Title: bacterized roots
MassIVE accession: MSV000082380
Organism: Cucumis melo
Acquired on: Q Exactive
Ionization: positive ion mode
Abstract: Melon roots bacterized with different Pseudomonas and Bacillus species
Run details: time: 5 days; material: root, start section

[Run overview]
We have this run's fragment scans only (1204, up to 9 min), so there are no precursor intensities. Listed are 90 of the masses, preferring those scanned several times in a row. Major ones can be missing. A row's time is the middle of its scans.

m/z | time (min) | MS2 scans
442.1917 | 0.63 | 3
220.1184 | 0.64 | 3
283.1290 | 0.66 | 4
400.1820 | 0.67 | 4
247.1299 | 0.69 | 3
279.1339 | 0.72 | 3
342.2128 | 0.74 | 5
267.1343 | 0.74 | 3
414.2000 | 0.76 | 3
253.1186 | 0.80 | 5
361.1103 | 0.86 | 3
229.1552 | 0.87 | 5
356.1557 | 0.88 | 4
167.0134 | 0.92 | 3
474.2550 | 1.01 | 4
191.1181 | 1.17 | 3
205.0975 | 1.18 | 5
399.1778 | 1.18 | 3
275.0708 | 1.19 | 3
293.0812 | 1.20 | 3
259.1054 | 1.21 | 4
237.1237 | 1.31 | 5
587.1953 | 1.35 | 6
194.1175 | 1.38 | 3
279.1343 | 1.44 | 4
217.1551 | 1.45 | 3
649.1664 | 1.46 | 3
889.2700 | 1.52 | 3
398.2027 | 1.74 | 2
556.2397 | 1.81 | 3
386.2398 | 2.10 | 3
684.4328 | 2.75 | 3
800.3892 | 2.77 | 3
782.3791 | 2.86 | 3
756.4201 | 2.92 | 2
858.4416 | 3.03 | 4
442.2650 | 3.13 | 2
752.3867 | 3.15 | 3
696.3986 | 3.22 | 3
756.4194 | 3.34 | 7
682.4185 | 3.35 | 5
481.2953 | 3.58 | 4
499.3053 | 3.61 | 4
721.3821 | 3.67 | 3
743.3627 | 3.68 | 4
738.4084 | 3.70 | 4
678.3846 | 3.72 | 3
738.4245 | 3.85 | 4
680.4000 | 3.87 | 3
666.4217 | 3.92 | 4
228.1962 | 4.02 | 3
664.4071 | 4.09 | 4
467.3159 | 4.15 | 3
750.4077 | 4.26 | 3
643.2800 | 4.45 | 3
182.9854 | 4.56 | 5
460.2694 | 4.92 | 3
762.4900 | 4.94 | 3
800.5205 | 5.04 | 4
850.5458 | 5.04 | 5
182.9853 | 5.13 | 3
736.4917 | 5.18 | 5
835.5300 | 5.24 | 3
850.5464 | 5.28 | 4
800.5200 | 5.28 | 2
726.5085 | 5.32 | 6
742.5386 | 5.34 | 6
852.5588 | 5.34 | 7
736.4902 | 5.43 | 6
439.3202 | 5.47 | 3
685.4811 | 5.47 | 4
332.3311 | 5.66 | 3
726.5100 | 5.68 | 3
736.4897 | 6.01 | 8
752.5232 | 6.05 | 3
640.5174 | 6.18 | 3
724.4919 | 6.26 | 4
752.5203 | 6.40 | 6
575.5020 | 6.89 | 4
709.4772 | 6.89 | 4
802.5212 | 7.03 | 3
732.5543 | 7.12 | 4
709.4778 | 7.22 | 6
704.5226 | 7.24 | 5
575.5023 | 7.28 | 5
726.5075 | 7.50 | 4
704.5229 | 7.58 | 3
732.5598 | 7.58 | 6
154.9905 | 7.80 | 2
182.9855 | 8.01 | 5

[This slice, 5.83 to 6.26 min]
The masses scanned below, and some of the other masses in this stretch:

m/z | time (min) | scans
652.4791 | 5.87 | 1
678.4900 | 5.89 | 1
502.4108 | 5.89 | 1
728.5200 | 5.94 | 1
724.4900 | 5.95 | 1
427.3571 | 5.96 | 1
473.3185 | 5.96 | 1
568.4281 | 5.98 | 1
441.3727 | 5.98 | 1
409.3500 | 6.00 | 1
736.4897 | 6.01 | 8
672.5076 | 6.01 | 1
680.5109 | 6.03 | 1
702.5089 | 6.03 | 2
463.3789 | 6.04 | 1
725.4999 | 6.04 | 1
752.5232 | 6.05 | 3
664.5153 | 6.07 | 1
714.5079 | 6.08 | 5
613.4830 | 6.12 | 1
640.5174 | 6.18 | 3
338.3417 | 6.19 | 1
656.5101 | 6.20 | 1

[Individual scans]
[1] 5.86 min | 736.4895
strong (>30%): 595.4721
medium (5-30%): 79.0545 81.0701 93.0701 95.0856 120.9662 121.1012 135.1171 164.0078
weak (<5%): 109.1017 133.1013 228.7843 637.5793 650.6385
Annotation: Level 3: PE 36:6 | C41H70NO8P | [M+H]+. Sum composition; the individual chains are not resolved.
Annotated peaks:
  m/z 595.4721 C39H63O4+
  m/z 135.1171 C10H15+
  m/z 133.1013 C10H13+
  m/z 121.1012 C9H13+
  m/z 109.1017 C8H13+
  m/z 95.0856 C7H11+
  m/z 93.0701 C7H9+
  m/z 81.0701 C6H9+
  m/z 79.0545 C6H7+

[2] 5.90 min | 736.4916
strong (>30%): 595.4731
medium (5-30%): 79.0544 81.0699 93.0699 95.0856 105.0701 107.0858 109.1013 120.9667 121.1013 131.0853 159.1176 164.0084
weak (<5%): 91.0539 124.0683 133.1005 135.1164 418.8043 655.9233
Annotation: Fragments are those of a phosphatidylethanolamine. Mass fits PE 36:6, C41H70NO8P, as [M+H]+.
Annotated peaks:
  m/z 595.4731 C39H63O4+
  m/z 159.1176 C12H15+
  m/z 135.1164 C10H15+
  m/z 131.0853 C10H11+
  m/z 121.1013 C9H13+
  m/z 109.1013 C8H13+
  m/z 107.0858 C8H11+
  m/z 105.0701 C8H9+
  m/z 95.0856 C7H11+
  m/z 93.0699 C7H9+
  m/z 81.0699 C6H9+
  m/z 79.0544 C6H7+

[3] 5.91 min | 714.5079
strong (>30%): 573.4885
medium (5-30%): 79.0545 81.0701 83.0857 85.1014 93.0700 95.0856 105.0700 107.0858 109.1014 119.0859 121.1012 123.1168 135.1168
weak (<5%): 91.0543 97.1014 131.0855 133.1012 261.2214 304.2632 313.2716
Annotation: Level 3: PE 34:3 | C39H72NO8P | [M+H]+.
Annotated peaks:
  m/z 573.4885 C37H65O4+
  m/z 135.1168 C10H15+
  m/z 133.1012 C10H13+
  m/z 123.1168 C9H15+
  m/z 121.1012 C9H13+
  m/z 119.0859 C9H11+
  m/z 109.1014 C8H13+
  m/z 107.0858 C8H11+
  m/z 105.0700 C8H9+
  m/z 95.0856 C7H11+
  m/z 93.0700 C7H9+
  m/z 91.0543 C7H7+
  m/z 85.1014 C6H13+
  m/z 83.0857 C6H11+
  m/z 81.0701 C6H9+
  m/z 79.0545 C6H7+

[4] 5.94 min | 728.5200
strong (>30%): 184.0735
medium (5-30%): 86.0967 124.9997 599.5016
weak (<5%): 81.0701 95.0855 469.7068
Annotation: Fragments are those of a phosphatidylcholine. Mass fits PC 32:3, C40H74NO8P, as [M+H]+.
Annotated peaks:
  m/z 599.5016 C39H67O4+
  m/z 184.0735 C5H15NO4P+
  m/z 124.9997 C2H6O4P+
  m/z 86.0967 C5H12N+

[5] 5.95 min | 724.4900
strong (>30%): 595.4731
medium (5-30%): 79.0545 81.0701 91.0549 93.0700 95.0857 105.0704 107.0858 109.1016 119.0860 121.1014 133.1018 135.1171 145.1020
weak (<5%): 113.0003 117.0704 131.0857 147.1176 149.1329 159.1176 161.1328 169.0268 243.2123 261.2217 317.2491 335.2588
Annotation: Ion formula C38H72NNaO8P+; adduct and structure open. Another ion of the same compound would help confirm this.
Annotated peaks:
  m/z 145.1020 C11H13+
  m/z 135.1171 C10H15+
  m/z 133.1018 C10H13+
  m/z 121.1014 C9H13+
  m/z 119.0860 C9H11+
  m/z 109.1016 C8H13+
  m/z 107.0858 C8H11+
  m/z 105.0704 C8H9+
  m/z 95.0857 C7H11+
  m/z 93.0700 C7H9+
  m/z 91.0549 C7H7+
  m/z 81.0701 C6H9+
  m/z 79.0545 C6H7+

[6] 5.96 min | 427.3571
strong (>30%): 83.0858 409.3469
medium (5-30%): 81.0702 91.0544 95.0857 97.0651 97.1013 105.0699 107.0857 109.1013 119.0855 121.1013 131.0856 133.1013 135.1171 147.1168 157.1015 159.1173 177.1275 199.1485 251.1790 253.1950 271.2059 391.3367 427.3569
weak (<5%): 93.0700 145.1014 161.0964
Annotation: Ion C29H47O2+, likely [M+H]+ of C29H46O2; structure open. Likely class: Steroids and steroid derivatives.
Structure candidates for C29H46O2 [M+H]+, most likely first:
  7-Oxostigmasterol, CCC(C=CC(C)C1CCC2C3C(=O)C=C4CC(O)CCC4(C)C3CCC12C)C(C)C: 16%
  6-Hydroxystigmasta-4,22-dien-3-one, CCC(C=CC(C)C1CCC2C3CC(O)C4=CC(=O)CCC4(C)C3CCC12C)C(C)C: 13%
  CCC(C=CC(C)C1CCC2C3CC(=O)C4CC5OC5CC4(C)C3CCC12C)C(C)C: 10%
  not listed: 61%
Annotated peaks:
  m/z 427.3569 C29H47O2+ precursor
  m/z 409.3469 C29H45O+ loss of H2O
  m/z 391.3367 C29H43+ loss of 2 H2O
  m/z 271.2059 C19H27O+
  m/z 253.1950 C19H25+
  m/z 199.1485 C15H19+
  m/z 177.1275 C12H17O+
  m/z 161.0964 C11H13O+
  m/z 159.1173 C12H15+
  m/z 157.1015 C12H13+
  m/z 147.1168 C11H15+
  m/z 145.1014 C11H13+
  m/z 135.1171 C10H15+
  m/z 133.1013 C10H13+
  m/z 131.0856 C10H11+
  m/z 121.1013 C9H13+
  m/z 119.0855 C9H11+
  m/z 109.1013 C8H13+
  m/z 107.0857 C8H11+
  m/z 105.0699 C8H9+
  m/z 97.1013 C7H13+
  m/z 97.0651 C6H9O+
  m/z 95.0857 C7H11+
  m/z 93.0700 C7H9+
  m/z 91.0544 C7H7+
  m/z 83.0858 C6H11+
  m/z 81.0702 C6H9+

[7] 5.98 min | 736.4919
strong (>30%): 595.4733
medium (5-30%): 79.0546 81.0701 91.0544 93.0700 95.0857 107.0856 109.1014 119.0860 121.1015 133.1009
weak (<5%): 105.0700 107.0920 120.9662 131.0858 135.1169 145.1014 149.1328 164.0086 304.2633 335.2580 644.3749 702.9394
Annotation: Fragments are those of a phosphatidylethanolamine. Mass fits PE 36:6, C41H70NO8P, as [M+H]+. Only the total of carbons and double bonds is known.
Annotated peaks:
  m/z 595.4733 C39H63O4+
  m/z 304.2633 C20H34NO+
  m/z 135.1169 C10H15+
  m/z 133.1009 C10H13+
  m/z 121.1015 C9H13+
  m/z 119.0860 C9H11+
  m/z 109.1014 C8H13+
  m/z 107.0856 C8H11+
  m/z 95.0857 C7H11+
  m/z 93.0700 C7H9+
  m/z 91.0544 C7H7+
  m/z 81.0701 C6H9+
  m/z 79.0546 C6H7+

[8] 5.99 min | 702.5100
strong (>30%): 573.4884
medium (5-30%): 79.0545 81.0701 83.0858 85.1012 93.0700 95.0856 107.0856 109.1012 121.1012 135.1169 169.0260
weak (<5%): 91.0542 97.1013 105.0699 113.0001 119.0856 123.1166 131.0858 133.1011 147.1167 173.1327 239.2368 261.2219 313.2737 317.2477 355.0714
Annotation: Ion formula C38H73NO8P+; adduct and structure open. Likely class: Glycerophospholipids.
Annotated peaks:
  m/z 573.4884 C37H65O4+
  m/z 313.2737 C19H37O3+
  m/z 169.0260 C4H10O5P+
  m/z 135.1169 C10H15+
  m/z 121.1012 C9H13+
  m/z 109.1012 C8H13+
  m/z 107.0856 C8H11+
  m/z 97.1013 C7H13+
  m/z 95.0856 C7H11+
  m/z 93.0700 C7H9+
  m/z 85.1012 C6H13+
  m/z 83.0858 C6H11+
  m/z 81.0701 C6H9+
  m/z 79.0545 C6H7+

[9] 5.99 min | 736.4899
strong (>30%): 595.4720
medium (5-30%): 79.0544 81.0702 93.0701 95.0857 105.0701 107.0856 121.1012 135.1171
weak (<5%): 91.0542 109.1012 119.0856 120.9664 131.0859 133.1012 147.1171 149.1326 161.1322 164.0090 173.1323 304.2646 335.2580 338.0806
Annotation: Fragments are those of a phosphatidylethanolamine. Mass fits PE 36:6, C41H70NO8P, as [M+H]+.
Annotated peaks:
  m/z 595.4720 C39H63O4+
  m/z 135.1171 C10H15+
  m/z 133.1012 C10H13+
  m/z 131.0859 C10H11+
  m/z 121.1012 C9H13+
  m/z 109.1012 C8H13+
  m/z 107.0856 C8H11+
  m/z 105.0701 C8H9+
  m/z 95.0857 C7H11+
  m/z 93.0701 C7H9+
  m/z 81.0702 C6H9+
  m/z 79.0544 C6H7+

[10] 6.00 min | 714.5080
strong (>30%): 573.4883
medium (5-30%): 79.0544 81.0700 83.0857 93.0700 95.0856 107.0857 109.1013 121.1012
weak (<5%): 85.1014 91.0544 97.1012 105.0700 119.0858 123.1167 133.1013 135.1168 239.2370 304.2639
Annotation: Level 3: PE 34:3 | C39H72NO8P | [M+H]+.
Annotated peaks:
  m/z 573.4883 C37H65O4+
  m/z 135.1168 C10H15+
  m/z 121.1012 C9H13+
  m/z 109.1013 C8H13+
  m/z 107.0857 C8H11+
  m/z 95.0856 C7H11+
  m/z 93.0700 C7H9+
  m/z 85.1014 C6H13+
  m/z 83.0857 C6H11+
  m/z 81.0700 C6H9+
  m/z 79.0544 C6H7+

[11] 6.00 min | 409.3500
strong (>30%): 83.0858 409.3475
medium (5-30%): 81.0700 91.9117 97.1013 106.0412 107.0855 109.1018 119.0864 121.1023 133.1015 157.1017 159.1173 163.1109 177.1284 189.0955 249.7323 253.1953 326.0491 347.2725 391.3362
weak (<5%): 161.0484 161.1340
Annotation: Small ions: 159.1173 C12H15+, 157.1017 C12H13+, 133.1015 C10H13+, 109.1018 C8H13+, 107.0855 C8H11+, 97.1013 C7H13+, 83.0858 C6H11+, 81.0700 C6H9+. Tentative formulas, best first: C26H49OS+ 0.09. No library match.

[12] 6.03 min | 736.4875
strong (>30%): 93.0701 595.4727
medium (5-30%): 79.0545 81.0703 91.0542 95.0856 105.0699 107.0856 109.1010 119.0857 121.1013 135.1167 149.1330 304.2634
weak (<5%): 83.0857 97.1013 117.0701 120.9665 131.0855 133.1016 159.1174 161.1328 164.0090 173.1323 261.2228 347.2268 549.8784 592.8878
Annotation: phosphatidylethanolamine; PE 36:6; C41H70NO8P; [M+H]+.
Annotated peaks:
  m/z 595.4727 C39H63O4+
  m/z 304.2634 C20H34NO+
  m/z 149.1330 C11H17+
  m/z 135.1167 C10H15+
  m/z 133.1016 C10H13+
  m/z 131.0855 C10H11+
  m/z 121.1013 C9H13+
  m/z 119.0857 C9H11+
  m/z 109.1010 C8H13+
  m/z 107.0856 C8H11+
  m/z 105.0699 C8H9+
  m/z 95.0856 C7H11+
  m/z 93.0701 C7H9+
  m/z 91.0542 C7H7+
  m/z 81.0703 C6H9+
  m/z 79.0545 C6H7+

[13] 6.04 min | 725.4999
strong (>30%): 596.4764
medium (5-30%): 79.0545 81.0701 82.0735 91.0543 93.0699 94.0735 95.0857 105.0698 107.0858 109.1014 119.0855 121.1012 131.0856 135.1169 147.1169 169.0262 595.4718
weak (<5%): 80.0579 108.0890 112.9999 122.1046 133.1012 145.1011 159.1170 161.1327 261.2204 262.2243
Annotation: Small ions: 147.1169 C11H15+, 135.1169 C10H15+, 131.0856 C10H11+, 121.1012 C9H13+, 119.0855 C9H11+, 109.1014 C8H13+, 107.0858 C8H11+, 105.0698 C8H9+, 95.0857 C7H11+, 93.0699 C7H9+, 91.0543 C7H7+, 81.0701 C6H9+, 79.0545 C6H7+. No confident formula. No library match.

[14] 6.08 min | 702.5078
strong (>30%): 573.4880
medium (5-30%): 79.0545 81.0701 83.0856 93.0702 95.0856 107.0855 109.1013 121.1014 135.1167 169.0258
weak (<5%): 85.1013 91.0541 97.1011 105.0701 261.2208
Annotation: Ion formula C38H73NO8P+; adduct and structure open. Likely class: Glycerophospholipids.
Annotated peaks:
  m/z 573.4880 C37H65O4+
  m/z 169.0258 C4H10O5P+
  m/z 135.1167 C10H15+
  m/z 121.1014 C9H13+
  m/z 109.1013 C8H13+
  m/z 107.0855 C8H11+
  m/z 105.0701 C8H9+
  m/z 95.0856 C7H11+
  m/z 93.0702 C7H9+
  m/z 91.0541 C7H7+
  m/z 85.1013 C6H13+
  m/z 83.0856 C6H11+
  m/z 81.0701 C6H9+
  m/z 79.0545 C6H7+

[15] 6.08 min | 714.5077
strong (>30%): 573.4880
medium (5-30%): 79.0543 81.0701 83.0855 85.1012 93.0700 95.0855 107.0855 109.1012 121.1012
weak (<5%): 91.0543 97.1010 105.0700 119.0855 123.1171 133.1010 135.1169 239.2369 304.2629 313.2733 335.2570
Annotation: Lipid: PE 34:3 (C39H72NO8P, [M+H]+).
Annotated peaks:
  m/z 573.4880 C37H65O4+
  m/z 304.2629 C20H34NO+
  m/z 135.1169 C10H15+
  m/z 121.1012 C9H13+
  m/z 119.0855 C9H11+
  m/z 109.1012 C8H13+
  m/z 107.0855 C8H11+
  m/z 95.0855 C7H11+
  m/z 93.0700 C7H9+
  m/z 91.0543 C7H7+
  m/z 85.1012 C6H13+
  m/z 83.0855 C6H11+
  m/z 81.0701 C6H9+
  m/z 79.0543 C6H7+

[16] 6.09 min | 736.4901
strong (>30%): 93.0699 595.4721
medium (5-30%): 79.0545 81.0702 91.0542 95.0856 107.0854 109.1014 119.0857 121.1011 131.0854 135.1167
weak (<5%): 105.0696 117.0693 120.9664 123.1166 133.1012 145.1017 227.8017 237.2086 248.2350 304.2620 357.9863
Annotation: [M+H]+ of PE 36:6, C41H70NO8P (rule-based lipid annotation).
Annotated peaks:
  m/z 595.4721 C39H63O4+
  m/z 135.1167 C10H15+
  m/z 131.0854 C10H11+
  m/z 121.1011 C9H13+
  m/z 119.0857 C9H11+
  m/z 109.1014 C8H13+
  m/z 107.0854 C8H11+
  m/z 105.0696 C8H9+
  m/z 95.0856 C7H11+
  m/z 93.0699 C7H9+
  m/z 91.0542 C7H7+
  m/z 81.0702 C6H9+
  m/z 79.0545 C6H7+

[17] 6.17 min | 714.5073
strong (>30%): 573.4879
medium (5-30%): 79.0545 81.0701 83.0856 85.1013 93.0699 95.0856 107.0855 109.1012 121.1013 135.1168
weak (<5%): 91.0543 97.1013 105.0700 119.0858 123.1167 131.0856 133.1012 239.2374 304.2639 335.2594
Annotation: Fragments are those of a phosphatidylethanolamine. Mass fits PE 34:3, C39H72NO8P, as [M+H]+.
Annotated peaks:
  m/z 573.4879 C37H65O4+
  m/z 304.2639 C20H34NO+
  m/z 135.1168 C10H15+
  m/z 123.1167 C9H15+
  m/z 121.1013 C9H13+
  m/z 119.0858 C9H11+
  m/z 109.1012 C8H13+
  m/z 107.0855 C8H11+
  m/z 97.1013 C7H13+
  m/z 95.0856 C7H11+
  m/z 93.0699 C7H9+
  m/z 91.0543 C7H7+
  m/z 85.1013 C6H13+
  m/z 83.0856 C6H11+
  m/z 81.0701 C6H9+
  m/z 79.0545 C6H7+

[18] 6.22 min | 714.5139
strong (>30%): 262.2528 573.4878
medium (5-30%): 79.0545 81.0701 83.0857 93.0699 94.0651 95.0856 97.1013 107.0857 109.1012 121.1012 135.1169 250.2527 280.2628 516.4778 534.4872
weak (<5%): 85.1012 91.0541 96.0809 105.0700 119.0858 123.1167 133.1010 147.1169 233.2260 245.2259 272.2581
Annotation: Small ions: 135.1169 C10H15+, 121.1012 C9H13+, 109.1012 C8H13+, 107.0857 C8H11+, 97.1013 C7H13+, 95.0856 C7H11+, 94.0651 C6H8N+, 93.0699 C7H9+, 83.0857 C6H11+, 81.0701 C6H9+, 79.0545 C6H7+. Tentative formulas, best first: C39H72NO10+ 0.42. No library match.

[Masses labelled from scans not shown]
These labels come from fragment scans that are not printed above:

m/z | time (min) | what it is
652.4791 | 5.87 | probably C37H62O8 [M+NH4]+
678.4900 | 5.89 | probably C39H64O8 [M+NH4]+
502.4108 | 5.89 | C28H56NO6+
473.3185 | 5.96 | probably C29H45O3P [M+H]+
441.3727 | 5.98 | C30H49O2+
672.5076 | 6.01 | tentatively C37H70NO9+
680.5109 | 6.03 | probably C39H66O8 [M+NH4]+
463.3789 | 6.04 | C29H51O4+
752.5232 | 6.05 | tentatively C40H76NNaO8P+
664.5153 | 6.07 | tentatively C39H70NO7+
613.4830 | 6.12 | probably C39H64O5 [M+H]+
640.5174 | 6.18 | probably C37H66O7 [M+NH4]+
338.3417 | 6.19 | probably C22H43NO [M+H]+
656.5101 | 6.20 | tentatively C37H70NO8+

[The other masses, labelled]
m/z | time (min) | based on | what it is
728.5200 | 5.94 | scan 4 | PC 32:3, C40H74NO8P [M+H]+
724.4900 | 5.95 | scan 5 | probably C38H72NNaO8P+
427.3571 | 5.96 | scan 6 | probably C29H46O2 [M+H]+
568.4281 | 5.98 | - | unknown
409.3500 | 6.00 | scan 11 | unknown
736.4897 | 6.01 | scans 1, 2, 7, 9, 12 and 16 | PE 36:6, C41H70NO8P [M+H]+
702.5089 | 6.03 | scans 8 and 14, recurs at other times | C38H73NO8P+ (perhaps background, or a peak's tail)
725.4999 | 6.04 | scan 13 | unknown
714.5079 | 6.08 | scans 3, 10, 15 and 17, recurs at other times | PE 34:3, C39H72NO8P [M+H]+ (perhaps background, or a peak's tail)